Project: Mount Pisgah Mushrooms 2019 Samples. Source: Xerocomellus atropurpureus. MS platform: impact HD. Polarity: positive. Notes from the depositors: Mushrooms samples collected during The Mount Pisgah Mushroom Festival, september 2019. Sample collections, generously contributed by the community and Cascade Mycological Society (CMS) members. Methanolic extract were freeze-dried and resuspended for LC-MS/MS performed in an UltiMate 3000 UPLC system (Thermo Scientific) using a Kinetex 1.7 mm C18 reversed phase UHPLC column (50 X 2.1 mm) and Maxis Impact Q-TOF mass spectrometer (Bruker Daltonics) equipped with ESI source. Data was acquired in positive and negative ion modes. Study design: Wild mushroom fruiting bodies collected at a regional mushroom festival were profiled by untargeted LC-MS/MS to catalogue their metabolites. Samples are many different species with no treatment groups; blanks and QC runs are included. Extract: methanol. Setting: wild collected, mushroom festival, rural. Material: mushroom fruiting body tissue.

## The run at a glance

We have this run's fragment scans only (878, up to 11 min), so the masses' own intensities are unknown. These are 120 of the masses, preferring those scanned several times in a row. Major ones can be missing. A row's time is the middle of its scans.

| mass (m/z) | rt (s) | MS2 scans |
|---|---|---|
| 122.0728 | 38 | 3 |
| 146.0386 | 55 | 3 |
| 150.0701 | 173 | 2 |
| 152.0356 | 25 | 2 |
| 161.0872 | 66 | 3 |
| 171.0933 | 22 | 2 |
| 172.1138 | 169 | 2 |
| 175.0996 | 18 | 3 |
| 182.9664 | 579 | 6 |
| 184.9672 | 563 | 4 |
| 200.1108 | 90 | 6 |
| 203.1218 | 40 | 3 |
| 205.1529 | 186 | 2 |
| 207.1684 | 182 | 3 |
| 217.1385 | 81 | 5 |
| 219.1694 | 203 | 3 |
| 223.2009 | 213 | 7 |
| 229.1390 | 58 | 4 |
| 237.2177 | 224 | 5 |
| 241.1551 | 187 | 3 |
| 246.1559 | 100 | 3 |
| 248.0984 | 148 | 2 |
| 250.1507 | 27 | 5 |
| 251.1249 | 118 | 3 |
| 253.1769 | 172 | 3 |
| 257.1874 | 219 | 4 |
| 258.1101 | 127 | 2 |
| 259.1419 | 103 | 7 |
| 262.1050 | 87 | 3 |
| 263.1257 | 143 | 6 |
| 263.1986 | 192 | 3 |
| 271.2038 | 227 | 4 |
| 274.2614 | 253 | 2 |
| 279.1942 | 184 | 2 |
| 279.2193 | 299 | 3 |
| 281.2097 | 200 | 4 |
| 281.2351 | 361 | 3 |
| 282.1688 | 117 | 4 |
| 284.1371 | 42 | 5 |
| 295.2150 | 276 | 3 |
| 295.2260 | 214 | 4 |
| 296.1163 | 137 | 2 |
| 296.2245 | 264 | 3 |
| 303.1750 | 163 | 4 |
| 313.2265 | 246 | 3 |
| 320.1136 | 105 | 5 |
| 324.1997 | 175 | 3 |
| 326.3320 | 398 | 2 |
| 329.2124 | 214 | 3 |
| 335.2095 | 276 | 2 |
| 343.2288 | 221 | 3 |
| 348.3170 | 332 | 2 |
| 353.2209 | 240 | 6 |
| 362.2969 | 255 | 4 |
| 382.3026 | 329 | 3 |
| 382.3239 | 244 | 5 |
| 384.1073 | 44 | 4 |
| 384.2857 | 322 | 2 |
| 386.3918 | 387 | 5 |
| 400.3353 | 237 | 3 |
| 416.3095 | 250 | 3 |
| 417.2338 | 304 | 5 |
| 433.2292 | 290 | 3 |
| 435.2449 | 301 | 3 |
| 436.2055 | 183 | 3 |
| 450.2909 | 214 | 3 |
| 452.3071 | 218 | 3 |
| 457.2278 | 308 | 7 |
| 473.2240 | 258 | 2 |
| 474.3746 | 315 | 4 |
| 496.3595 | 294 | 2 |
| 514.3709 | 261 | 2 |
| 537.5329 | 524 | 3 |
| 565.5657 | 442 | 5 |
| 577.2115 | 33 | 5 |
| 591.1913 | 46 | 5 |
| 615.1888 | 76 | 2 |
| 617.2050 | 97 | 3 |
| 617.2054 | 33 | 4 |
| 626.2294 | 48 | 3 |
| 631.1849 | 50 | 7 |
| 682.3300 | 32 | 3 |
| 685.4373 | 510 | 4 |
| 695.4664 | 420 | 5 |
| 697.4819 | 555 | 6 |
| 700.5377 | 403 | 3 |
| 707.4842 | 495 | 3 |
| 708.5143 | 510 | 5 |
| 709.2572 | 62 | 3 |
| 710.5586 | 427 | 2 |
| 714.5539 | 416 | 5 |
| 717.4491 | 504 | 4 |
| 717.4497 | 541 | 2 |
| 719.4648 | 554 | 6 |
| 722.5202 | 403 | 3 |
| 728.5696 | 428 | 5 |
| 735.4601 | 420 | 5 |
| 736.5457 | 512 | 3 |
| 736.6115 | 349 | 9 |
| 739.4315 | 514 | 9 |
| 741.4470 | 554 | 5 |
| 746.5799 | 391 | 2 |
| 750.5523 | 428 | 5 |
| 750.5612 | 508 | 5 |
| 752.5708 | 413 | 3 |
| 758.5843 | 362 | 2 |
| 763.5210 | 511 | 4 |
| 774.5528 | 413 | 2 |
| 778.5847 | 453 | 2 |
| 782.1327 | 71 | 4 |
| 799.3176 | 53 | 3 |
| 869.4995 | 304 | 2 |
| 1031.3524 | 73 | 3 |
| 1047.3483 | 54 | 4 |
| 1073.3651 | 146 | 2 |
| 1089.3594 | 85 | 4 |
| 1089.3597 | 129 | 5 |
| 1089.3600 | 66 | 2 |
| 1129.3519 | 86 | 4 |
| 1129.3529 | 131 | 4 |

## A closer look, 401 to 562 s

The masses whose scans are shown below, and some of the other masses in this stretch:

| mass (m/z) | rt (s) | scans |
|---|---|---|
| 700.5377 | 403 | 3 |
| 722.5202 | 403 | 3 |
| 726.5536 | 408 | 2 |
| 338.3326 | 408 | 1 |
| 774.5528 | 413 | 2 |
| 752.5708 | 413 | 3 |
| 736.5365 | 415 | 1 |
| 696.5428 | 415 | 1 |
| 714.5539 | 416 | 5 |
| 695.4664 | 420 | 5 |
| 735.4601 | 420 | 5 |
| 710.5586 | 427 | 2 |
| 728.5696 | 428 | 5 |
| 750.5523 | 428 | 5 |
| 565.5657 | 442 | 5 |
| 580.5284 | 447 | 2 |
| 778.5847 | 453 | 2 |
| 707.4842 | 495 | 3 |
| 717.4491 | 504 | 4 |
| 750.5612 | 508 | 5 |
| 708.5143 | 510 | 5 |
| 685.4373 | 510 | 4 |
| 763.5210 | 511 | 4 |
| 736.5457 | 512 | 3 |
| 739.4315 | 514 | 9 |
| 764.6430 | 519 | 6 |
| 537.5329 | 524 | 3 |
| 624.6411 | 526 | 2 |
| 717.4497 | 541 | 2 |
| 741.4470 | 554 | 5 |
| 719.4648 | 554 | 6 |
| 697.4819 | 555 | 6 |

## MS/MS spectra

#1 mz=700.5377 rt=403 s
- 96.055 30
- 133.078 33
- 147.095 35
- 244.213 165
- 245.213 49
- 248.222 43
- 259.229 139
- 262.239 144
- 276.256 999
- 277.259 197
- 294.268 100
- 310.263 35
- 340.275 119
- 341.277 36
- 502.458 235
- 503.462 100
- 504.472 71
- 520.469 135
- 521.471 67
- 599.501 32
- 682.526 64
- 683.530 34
Best ion formula, uncertain: C39H74NO9+.

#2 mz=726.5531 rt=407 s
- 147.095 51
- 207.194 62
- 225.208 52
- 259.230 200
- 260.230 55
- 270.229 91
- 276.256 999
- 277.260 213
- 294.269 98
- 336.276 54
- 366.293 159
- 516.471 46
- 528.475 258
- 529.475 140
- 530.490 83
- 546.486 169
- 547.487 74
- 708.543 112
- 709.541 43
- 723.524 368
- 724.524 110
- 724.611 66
Best ion formula, uncertain: C41H76NO9+. This scan alone may not settle the call.

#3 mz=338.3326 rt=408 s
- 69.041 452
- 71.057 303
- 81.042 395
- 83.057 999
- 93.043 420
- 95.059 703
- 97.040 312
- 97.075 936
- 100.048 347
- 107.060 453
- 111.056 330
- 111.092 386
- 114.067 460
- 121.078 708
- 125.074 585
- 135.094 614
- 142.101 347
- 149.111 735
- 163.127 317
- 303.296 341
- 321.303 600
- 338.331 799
Fragments with one fitting formula: 111.092 C6H11N2+, 111.056 C5H7N2O+, 107.060 C6H7N2+, 97.040 C4H5N2O+.

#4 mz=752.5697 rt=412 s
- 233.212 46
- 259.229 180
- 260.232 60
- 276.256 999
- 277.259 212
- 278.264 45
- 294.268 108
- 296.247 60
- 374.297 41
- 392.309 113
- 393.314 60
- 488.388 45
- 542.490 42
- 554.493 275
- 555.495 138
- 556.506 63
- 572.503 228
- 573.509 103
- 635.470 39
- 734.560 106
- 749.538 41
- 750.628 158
Mass differences fit H2O to 734.560, C6H12O6 to 572.503.

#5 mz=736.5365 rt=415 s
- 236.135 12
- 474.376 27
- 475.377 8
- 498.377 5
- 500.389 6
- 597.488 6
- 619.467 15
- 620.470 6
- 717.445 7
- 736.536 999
Best ion formula, uncertain: C40H75NNaO9+. This ion alone may not settle the call.

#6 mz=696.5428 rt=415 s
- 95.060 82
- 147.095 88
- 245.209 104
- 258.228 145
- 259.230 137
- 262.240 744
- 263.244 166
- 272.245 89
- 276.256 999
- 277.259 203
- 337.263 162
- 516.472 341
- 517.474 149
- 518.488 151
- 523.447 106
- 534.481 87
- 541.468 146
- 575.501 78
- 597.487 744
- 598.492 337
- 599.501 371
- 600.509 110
Best ion formula, uncertain: C40H74NO8+. This ion alone may not settle the call.

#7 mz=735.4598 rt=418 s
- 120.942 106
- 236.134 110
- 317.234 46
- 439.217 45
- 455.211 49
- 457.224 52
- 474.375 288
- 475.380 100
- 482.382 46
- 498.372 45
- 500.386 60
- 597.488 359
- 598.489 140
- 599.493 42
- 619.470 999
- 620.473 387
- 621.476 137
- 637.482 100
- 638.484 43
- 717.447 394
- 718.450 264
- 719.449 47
Best ion formula, uncertain: C39H69NaO9P+. This scan alone may not settle the call.

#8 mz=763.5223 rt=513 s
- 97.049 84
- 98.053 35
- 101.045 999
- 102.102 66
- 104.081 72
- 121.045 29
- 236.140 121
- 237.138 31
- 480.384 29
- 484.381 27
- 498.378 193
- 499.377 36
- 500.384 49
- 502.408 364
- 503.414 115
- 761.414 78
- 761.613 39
Fragments with one fitting formula: 104.081 C3H10N3O+, 102.102 C4H12N3+.

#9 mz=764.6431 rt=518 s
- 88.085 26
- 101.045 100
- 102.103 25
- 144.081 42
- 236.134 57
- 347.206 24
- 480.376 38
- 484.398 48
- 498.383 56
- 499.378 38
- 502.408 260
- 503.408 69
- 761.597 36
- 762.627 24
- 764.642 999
Fragments with one fitting formula: 144.081 C10H10N+, 102.103 C4H12N3+.

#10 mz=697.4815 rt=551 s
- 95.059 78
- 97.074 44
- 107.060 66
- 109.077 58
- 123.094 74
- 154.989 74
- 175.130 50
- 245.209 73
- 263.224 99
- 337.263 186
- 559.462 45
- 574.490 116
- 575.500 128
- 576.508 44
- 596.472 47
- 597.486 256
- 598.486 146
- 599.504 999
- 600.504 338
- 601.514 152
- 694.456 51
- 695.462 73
Ion C39H70O8P+, likely [M+H]+ of C39H69O8P; structure open. Class: Glycerophospholipids.
Peak assignments:
  154.989 = C6H4O3P+
  597.486 = C39H65O4+
  599.504 = C39H67O4+

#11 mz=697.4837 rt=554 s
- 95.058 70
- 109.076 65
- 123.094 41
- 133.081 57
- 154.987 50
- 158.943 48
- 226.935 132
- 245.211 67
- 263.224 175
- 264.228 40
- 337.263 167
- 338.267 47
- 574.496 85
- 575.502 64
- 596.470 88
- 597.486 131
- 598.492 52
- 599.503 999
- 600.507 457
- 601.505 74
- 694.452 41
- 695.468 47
Ion C39H70O8P+, likely [M+H]+ of C39H69O8P; structure open.
Peak assignments:
  245.211 = C14H29O3+
  575.502 = C37H67O4+
  597.486 = C39H65O4+
  599.503 = C39H67O4+

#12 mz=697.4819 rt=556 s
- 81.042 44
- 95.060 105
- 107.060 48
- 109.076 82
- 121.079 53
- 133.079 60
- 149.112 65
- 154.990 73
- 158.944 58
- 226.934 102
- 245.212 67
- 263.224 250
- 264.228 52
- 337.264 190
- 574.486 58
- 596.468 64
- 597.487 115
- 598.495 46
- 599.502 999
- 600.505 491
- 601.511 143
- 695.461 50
Ion C39H70O8P+, likely [M+H]+ of C39H69O8P; structure open.
Peak assignments:
  154.990 = C6H4O3P+
  245.212 = C14H29O3+
  597.487 = C39H65O4+
  599.502 = C39H67O4+

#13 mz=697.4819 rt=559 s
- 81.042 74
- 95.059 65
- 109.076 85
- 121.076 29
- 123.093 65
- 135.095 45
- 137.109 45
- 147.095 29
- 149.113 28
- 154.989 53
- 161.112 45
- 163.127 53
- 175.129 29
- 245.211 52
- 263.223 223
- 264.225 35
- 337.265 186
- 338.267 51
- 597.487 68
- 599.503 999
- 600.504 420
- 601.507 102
Ion C39H70O8P+, likely [M+H]+ of C39H69O8P; structure open.
Peak assignments:
  154.989 = C6H4O3P+
  245.211 = C14H29O3+
  597.487 = C39H65O4+
  599.503 = C39H67O4+

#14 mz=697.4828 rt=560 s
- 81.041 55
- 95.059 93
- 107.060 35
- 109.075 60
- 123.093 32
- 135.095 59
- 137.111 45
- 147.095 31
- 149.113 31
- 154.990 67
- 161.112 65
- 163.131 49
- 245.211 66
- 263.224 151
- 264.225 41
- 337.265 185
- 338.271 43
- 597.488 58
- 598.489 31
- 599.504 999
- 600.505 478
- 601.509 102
Ion C39H70O8P+, likely [M+H]+ of C39H69O8P; structure open.
Peak assignments:
  154.990 = C6H4O3P+
  245.211 = C14H29O3+
  597.488 = C39H65O4+
  599.504 = C39H67O4+

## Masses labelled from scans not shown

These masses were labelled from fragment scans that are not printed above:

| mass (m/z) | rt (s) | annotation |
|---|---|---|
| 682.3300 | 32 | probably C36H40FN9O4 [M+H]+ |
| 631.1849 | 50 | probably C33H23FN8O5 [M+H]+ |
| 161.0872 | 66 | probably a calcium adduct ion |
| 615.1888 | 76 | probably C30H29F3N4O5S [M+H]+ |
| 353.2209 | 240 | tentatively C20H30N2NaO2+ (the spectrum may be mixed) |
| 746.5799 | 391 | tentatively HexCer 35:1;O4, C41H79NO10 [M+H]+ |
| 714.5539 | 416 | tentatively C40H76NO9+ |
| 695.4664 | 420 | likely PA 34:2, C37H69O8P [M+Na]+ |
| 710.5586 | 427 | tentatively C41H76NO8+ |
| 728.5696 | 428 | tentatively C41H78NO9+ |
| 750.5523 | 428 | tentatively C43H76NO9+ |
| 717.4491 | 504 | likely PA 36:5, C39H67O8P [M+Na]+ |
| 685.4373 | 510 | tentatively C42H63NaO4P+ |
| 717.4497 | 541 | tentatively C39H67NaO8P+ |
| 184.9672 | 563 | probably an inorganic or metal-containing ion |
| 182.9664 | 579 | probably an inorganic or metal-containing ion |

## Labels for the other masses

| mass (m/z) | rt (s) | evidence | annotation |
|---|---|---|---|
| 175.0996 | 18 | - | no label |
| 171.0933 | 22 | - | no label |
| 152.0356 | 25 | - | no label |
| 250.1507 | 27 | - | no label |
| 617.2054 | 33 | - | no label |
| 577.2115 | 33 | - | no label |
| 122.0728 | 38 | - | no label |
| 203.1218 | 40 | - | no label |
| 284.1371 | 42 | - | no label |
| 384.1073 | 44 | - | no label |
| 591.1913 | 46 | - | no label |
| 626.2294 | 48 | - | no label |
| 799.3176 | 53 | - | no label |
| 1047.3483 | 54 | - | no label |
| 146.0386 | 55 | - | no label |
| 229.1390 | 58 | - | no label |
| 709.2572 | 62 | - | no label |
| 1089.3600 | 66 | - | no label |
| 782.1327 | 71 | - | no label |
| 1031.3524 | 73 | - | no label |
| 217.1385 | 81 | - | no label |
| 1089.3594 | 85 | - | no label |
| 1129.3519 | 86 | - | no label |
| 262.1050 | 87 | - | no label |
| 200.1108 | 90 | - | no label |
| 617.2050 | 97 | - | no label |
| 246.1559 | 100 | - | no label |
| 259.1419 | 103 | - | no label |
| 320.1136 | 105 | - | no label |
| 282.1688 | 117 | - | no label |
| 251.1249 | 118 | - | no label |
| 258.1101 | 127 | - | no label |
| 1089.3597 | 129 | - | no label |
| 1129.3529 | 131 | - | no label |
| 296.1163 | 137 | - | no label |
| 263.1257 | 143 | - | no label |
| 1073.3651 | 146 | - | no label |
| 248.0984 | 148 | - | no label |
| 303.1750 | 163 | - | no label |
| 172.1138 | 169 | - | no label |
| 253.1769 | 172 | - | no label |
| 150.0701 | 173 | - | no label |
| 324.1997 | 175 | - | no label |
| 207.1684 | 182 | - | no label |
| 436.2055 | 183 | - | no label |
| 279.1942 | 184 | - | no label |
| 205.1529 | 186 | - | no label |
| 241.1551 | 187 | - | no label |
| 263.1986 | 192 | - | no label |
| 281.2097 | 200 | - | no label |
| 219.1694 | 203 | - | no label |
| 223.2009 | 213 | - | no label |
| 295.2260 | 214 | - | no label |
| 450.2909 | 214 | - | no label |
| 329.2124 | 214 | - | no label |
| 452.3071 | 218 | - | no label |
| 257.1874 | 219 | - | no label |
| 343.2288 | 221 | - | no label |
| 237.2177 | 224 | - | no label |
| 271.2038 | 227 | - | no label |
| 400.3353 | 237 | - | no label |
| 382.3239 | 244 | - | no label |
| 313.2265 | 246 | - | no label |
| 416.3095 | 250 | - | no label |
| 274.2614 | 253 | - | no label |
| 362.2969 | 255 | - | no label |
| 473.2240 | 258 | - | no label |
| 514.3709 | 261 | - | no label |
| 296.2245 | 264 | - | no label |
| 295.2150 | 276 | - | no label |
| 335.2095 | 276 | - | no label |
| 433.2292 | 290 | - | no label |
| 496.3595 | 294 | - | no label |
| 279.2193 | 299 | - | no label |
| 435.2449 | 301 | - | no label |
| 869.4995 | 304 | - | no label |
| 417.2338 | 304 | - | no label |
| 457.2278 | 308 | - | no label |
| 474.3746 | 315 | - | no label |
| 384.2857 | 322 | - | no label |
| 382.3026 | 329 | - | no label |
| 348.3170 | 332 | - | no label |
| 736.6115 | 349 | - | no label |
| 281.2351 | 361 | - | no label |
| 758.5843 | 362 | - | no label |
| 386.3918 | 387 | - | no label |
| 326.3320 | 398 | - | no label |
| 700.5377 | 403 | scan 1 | tentatively C39H74NO9+ |
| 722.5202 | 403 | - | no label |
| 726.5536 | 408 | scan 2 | tentatively C41H76NO9+ |
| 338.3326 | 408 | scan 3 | no label |
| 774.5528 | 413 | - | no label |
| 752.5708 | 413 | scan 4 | no label |
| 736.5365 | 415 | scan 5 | tentatively C40H75NNaO9+ |
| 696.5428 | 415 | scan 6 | tentatively C40H74NO8+ |
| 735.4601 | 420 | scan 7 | tentatively C39H69NaO9P+ |
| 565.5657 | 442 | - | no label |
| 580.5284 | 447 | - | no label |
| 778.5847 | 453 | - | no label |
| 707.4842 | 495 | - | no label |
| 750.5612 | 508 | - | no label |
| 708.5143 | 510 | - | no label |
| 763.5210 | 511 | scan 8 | no label |
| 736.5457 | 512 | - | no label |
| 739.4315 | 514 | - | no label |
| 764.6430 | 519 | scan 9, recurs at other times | no label (perhaps background, or a peak's tail) |
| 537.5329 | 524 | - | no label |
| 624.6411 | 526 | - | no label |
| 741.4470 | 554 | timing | probably [M+2Na-H]+ of the molecule that gives 697.4819 (C39H69O8P) |
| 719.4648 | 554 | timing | probably [M+Na]+ of the molecule that gives 697.4819 (C39H69O8P) |
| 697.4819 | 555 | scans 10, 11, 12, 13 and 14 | probably C39H69O8P [M+H]+ |

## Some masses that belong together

- At 555 s, 3 masses probably come from one molecule, C39H69O8P: 697.4819 [M+H]+, 719.4648 [M+Na]+ and 741.4470 [M+2Na-H]+.